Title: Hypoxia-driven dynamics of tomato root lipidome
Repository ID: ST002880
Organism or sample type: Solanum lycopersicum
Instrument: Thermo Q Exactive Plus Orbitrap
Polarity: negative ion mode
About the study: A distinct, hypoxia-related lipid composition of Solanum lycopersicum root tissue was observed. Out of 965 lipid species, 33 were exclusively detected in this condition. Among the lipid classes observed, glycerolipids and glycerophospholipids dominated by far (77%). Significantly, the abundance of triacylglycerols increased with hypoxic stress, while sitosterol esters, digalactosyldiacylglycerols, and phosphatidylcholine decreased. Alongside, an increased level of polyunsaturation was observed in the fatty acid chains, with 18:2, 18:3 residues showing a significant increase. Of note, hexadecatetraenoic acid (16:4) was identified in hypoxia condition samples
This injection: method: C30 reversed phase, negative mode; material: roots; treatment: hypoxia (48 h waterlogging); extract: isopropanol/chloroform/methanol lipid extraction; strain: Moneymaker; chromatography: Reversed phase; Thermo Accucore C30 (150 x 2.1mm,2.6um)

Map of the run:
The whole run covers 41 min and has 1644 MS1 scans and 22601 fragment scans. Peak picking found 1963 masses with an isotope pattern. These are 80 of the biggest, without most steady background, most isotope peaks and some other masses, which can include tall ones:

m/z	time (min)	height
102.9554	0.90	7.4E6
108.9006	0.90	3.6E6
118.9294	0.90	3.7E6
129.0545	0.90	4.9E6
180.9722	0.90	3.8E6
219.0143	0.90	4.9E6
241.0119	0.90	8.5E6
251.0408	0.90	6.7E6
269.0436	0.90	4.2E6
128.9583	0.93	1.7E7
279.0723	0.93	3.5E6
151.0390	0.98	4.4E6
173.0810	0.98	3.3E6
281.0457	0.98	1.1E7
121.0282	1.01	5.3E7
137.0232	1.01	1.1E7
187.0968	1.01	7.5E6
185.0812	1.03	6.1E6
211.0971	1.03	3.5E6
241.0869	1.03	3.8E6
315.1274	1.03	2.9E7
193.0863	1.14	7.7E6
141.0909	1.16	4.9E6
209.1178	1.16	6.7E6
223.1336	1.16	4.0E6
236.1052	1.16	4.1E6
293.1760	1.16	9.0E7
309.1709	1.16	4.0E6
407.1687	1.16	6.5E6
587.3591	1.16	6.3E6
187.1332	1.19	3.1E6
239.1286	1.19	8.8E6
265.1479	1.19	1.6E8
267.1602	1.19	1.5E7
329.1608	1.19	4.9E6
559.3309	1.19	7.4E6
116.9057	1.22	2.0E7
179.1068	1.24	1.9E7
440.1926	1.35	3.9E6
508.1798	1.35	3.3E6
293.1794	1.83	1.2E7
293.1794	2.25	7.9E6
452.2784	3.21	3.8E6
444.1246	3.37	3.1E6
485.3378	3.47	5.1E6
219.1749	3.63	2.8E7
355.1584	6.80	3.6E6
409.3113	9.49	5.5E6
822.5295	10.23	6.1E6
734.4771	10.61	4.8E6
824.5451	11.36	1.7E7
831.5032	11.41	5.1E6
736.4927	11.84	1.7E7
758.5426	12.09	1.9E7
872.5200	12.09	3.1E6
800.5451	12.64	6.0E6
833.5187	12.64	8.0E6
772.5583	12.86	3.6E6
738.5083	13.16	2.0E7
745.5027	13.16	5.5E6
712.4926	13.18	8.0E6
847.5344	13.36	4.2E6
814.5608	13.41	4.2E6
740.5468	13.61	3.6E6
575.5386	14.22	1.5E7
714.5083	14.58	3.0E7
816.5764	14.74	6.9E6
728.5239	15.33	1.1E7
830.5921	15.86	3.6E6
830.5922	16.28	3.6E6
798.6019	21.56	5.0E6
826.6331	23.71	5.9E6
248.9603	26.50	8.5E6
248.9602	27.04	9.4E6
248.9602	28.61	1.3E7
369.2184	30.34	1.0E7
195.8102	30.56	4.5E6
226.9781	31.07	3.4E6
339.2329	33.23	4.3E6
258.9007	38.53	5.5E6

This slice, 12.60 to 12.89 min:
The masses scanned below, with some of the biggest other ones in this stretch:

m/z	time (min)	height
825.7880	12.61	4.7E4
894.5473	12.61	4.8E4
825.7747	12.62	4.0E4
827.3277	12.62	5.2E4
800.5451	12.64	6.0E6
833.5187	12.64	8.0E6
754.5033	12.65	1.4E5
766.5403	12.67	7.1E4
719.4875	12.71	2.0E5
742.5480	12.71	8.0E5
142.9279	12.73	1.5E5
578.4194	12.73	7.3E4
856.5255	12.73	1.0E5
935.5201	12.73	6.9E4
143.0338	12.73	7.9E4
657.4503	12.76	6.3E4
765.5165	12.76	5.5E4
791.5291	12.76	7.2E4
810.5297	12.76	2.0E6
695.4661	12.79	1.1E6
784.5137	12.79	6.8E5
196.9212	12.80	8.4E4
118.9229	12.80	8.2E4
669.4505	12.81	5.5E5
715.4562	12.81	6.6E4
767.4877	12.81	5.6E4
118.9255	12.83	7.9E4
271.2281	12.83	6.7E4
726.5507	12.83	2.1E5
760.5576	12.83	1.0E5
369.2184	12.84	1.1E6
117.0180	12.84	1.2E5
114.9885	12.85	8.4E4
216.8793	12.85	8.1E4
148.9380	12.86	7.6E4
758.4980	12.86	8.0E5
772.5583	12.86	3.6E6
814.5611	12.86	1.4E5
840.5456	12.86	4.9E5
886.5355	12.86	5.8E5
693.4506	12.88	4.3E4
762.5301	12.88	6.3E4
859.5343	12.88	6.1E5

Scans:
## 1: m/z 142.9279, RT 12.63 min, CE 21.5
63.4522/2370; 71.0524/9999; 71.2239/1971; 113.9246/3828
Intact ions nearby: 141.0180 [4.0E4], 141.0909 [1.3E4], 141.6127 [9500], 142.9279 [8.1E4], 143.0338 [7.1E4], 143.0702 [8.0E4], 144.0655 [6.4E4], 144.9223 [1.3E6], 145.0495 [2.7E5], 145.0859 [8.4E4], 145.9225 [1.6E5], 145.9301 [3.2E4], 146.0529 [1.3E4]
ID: Likely inorganic or metal-containing ion. This scan alone may not settle the call. Confidence 0.78. The spectrum may be mixed.

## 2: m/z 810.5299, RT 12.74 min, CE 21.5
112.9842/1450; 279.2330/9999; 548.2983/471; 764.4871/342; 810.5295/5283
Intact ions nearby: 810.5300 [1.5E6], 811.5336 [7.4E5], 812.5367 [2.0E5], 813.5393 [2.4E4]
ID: Probably PS 38:4, C44H78NO10P, as [M-H]-. Confidence 0.86.
Fragment ions:
m/z 279.2330 C18H31O2-
m/z 548.2983 C26H47NO9P-
m/z 810.5295 C44H77NO10P- precursor

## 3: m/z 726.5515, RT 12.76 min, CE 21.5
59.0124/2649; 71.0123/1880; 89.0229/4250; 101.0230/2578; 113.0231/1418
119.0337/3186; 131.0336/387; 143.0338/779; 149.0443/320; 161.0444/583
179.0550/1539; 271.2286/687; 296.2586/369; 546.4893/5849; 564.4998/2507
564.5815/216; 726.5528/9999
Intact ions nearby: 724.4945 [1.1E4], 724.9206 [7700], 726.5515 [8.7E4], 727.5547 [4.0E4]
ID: Tentative composition C41H76NO9-.

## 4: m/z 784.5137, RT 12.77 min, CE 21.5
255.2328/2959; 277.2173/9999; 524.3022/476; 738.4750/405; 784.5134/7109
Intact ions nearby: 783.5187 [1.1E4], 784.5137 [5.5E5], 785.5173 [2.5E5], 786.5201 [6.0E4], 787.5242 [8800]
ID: Probably PS 36:3, C42H76NO10P, as [M-H]-. Confidence 0.85.
Fragment ions:
m/z 255.2328 C16H31O2-
m/z 277.2173 C18H29O2-
m/z 784.5134 C42H75NO10P- precursor

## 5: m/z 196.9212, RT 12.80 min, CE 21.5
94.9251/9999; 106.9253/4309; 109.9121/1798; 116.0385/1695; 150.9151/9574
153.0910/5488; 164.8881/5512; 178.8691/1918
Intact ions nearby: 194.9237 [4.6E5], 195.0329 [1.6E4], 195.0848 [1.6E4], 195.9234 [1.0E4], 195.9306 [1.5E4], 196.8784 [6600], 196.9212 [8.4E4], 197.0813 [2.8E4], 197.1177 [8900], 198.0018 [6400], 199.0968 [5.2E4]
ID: Likely inorganic or metal-containing ion. Confidence 0.80.

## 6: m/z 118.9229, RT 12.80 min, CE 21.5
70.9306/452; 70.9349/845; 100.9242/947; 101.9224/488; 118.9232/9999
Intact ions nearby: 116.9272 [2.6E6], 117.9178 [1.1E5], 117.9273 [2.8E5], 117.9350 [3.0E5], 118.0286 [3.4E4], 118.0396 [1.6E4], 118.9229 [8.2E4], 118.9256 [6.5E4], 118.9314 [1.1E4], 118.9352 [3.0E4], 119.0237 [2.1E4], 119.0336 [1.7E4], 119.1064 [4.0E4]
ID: Likely inorganic or metal-containing ion. Confidence 0.80. The spectrum may be mixed.

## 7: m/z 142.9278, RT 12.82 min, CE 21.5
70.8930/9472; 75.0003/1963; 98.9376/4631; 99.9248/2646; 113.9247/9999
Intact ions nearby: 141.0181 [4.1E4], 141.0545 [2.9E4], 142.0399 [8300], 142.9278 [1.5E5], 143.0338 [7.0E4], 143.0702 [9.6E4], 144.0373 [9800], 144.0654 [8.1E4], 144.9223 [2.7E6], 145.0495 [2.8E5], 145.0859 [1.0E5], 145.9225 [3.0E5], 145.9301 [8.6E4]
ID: Likely inorganic or metal-containing ion. Confidence 0.80. The spectrum may be mixed.

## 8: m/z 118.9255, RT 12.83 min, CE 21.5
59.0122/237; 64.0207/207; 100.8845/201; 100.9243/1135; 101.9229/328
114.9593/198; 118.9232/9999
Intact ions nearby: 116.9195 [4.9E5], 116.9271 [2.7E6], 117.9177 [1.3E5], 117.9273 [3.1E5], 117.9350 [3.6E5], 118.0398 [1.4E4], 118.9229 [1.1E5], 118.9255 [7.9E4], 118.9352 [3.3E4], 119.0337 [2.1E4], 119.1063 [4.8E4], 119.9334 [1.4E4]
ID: Likely inorganic or metal-containing ion. This scan alone may not settle the call. Confidence 0.78. The spectrum may be mixed.

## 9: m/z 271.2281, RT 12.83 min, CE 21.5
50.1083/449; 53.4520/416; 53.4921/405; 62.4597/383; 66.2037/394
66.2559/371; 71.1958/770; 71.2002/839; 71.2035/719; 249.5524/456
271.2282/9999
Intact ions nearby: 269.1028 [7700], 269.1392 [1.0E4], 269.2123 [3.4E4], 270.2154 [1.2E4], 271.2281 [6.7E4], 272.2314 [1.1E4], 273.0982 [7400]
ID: Tentative composition C16H31O3-. This scan alone may not settle the call.

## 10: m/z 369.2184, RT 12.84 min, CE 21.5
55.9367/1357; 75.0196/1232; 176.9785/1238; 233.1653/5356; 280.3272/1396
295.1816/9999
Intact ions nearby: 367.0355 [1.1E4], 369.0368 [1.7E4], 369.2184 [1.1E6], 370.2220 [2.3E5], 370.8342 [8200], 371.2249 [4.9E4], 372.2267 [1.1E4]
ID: Tentative composition C22H29N2O3-. This scan alone may not settle the call. Confidence 0.77.
Fragment ions:
m/z 233.1653 C14H21N2O-
m/z 295.1816 C19H23N2O- (loss of C3H6O2)

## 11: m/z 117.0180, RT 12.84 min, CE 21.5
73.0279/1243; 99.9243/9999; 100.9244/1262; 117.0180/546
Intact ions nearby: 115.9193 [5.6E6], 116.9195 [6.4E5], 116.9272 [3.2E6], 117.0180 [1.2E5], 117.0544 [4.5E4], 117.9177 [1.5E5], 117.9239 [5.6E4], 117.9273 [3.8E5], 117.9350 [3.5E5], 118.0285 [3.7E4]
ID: Likely inorganic or metal-containing ion. Confidence 0.80. The spectrum may be mixed.

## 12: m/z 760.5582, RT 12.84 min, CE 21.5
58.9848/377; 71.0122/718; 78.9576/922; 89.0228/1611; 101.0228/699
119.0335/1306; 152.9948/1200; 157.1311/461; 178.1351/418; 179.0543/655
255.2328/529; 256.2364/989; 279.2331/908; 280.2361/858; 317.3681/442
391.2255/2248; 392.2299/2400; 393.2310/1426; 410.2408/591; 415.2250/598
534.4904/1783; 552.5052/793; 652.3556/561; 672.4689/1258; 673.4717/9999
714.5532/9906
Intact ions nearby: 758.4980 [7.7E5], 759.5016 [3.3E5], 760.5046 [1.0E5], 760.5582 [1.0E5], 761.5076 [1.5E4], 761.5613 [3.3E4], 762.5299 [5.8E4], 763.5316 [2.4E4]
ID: Ion formula C41H78NO11-; adduct and structure open. Confidence 0.97. Likely class: Sphingolipids. The spectrum may be mixed.
Fragment ions:
m/z 255.2328 C16H31O2-
m/z 279.2331 C18H31O2-
m/z 392.2299 C18H34NO8-
m/z 393.2310 C25H31NO3-•
m/z 534.4904 C34H64NO3-
m/z 672.4689 C36H66NO10- (loss of C5H12O)
m/z 714.5532 C40H76NO9- (loss of CH2O2)

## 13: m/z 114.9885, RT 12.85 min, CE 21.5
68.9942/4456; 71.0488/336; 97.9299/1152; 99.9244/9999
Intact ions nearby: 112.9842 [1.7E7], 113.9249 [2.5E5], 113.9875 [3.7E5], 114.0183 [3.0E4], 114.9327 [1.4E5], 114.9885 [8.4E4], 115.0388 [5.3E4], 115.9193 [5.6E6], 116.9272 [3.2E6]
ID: Likely inorganic or metal-containing ion. This scan alone may not settle the call. Confidence 0.78. The spectrum may be mixed.

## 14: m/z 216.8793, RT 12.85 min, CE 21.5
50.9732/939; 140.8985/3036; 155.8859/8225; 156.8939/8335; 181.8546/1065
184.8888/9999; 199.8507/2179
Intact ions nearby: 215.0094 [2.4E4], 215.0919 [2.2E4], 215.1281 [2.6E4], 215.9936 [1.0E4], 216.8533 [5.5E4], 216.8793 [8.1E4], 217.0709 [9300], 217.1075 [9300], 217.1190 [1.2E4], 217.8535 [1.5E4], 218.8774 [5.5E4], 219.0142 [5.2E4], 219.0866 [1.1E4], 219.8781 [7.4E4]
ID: Likely inorganic or metal-containing ion. Confidence 0.80. The spectrum may be mixed.

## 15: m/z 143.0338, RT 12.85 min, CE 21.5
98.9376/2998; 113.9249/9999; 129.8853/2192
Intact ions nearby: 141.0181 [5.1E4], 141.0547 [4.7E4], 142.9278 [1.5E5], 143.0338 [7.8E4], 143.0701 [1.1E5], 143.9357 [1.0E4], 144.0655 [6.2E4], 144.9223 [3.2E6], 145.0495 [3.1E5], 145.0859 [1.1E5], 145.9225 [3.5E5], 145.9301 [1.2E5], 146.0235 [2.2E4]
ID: Likely inorganic or metal-containing ion. This scan alone may not settle the call. Confidence 0.78. The spectrum may be mixed.

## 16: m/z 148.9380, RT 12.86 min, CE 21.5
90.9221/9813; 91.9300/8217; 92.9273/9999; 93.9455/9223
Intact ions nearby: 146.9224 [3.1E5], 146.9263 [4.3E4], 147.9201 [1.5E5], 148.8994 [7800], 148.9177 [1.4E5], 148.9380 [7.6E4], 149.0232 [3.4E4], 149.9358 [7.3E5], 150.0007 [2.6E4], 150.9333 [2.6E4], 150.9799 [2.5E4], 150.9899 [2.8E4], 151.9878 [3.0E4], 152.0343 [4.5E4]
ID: Likely inorganic or metal-containing ion. Confidence 0.80. The spectrum may be mixed.

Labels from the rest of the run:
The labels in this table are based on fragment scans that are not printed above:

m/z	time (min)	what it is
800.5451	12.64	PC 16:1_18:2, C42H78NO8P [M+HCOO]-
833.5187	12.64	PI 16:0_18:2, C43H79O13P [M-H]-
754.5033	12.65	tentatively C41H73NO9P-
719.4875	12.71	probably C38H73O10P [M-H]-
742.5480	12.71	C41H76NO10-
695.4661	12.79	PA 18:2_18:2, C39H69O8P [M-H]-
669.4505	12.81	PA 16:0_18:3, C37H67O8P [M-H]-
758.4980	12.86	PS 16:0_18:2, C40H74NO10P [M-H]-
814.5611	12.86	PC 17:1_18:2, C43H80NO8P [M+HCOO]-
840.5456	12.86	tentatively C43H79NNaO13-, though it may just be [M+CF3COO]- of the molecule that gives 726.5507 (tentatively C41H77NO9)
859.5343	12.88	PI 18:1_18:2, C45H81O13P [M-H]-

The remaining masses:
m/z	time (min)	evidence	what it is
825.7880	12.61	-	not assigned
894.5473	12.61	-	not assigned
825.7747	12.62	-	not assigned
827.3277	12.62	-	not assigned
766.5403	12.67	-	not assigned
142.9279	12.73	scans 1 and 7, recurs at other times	probably an inorganic or metal-containing ion (perhaps background, or a peak's tail)
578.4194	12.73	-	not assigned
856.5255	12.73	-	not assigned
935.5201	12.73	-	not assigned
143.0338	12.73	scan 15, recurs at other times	probably an inorganic or metal-containing ion (perhaps background, or a peak's tail)
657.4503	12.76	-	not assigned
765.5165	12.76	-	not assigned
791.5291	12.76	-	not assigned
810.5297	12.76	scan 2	likely PS 38:4, C44H78NO10P [M-H]-
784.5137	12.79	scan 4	likely PS 36:3, C42H76NO10P [M-H]-
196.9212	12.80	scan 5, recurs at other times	probably an inorganic or metal-containing ion (perhaps background, or a peak's tail)
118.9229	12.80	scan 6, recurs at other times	probably an inorganic or metal-containing ion (perhaps background, or a peak's tail)
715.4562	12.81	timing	probably [M+HCOO]- of the molecule that gives 669.4505 (PA 16:0_18:3)
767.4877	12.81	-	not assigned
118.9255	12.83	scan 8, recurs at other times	probably an inorganic or metal-containing ion (perhaps background, or a peak's tail)
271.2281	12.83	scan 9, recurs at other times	tentatively C16H31O3- (perhaps background, or a peak's tail)
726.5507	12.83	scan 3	tentatively C41H76NO9-, which with 772.5583 and 762.5301 fits [M-H]- of C41H77NO9
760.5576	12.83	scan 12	C41H78NO11- (the spectrum may be mixed)
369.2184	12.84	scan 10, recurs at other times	tentatively C22H29N2O3- (perhaps background, or a peak's tail)
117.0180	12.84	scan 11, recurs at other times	probably an inorganic or metal-containing ion (perhaps background, or a peak's tail)
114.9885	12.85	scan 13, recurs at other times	probably an inorganic or metal-containing ion (perhaps background, or a peak's tail)
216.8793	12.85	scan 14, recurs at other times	probably an inorganic or metal-containing ion (perhaps background, or a peak's tail)
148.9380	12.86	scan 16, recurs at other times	probably an inorganic or metal-containing ion (perhaps background, or a peak's tail)
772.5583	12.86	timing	probably [M+HCOO]- of the molecule that gives 726.5507 (tentatively C41H77NO9)
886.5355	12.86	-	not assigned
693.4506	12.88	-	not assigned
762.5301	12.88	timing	probably [M+Cl]- of the molecule that gives 726.5507 (tentatively C41H77NO9)

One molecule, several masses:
- At 12.81 min, 2 masses probably come from one molecule, PA 16:0_18:3 (C37H67O8P): 669.4505 [M-H]- and 715.4562 [M+HCOO]-.
- At 12.83 min, 3 masses probably come from one molecule, C41H77NO9: 726.5507 [M-H]-, 772.5583 [M+HCOO]- and 762.5301 [M+Cl]-.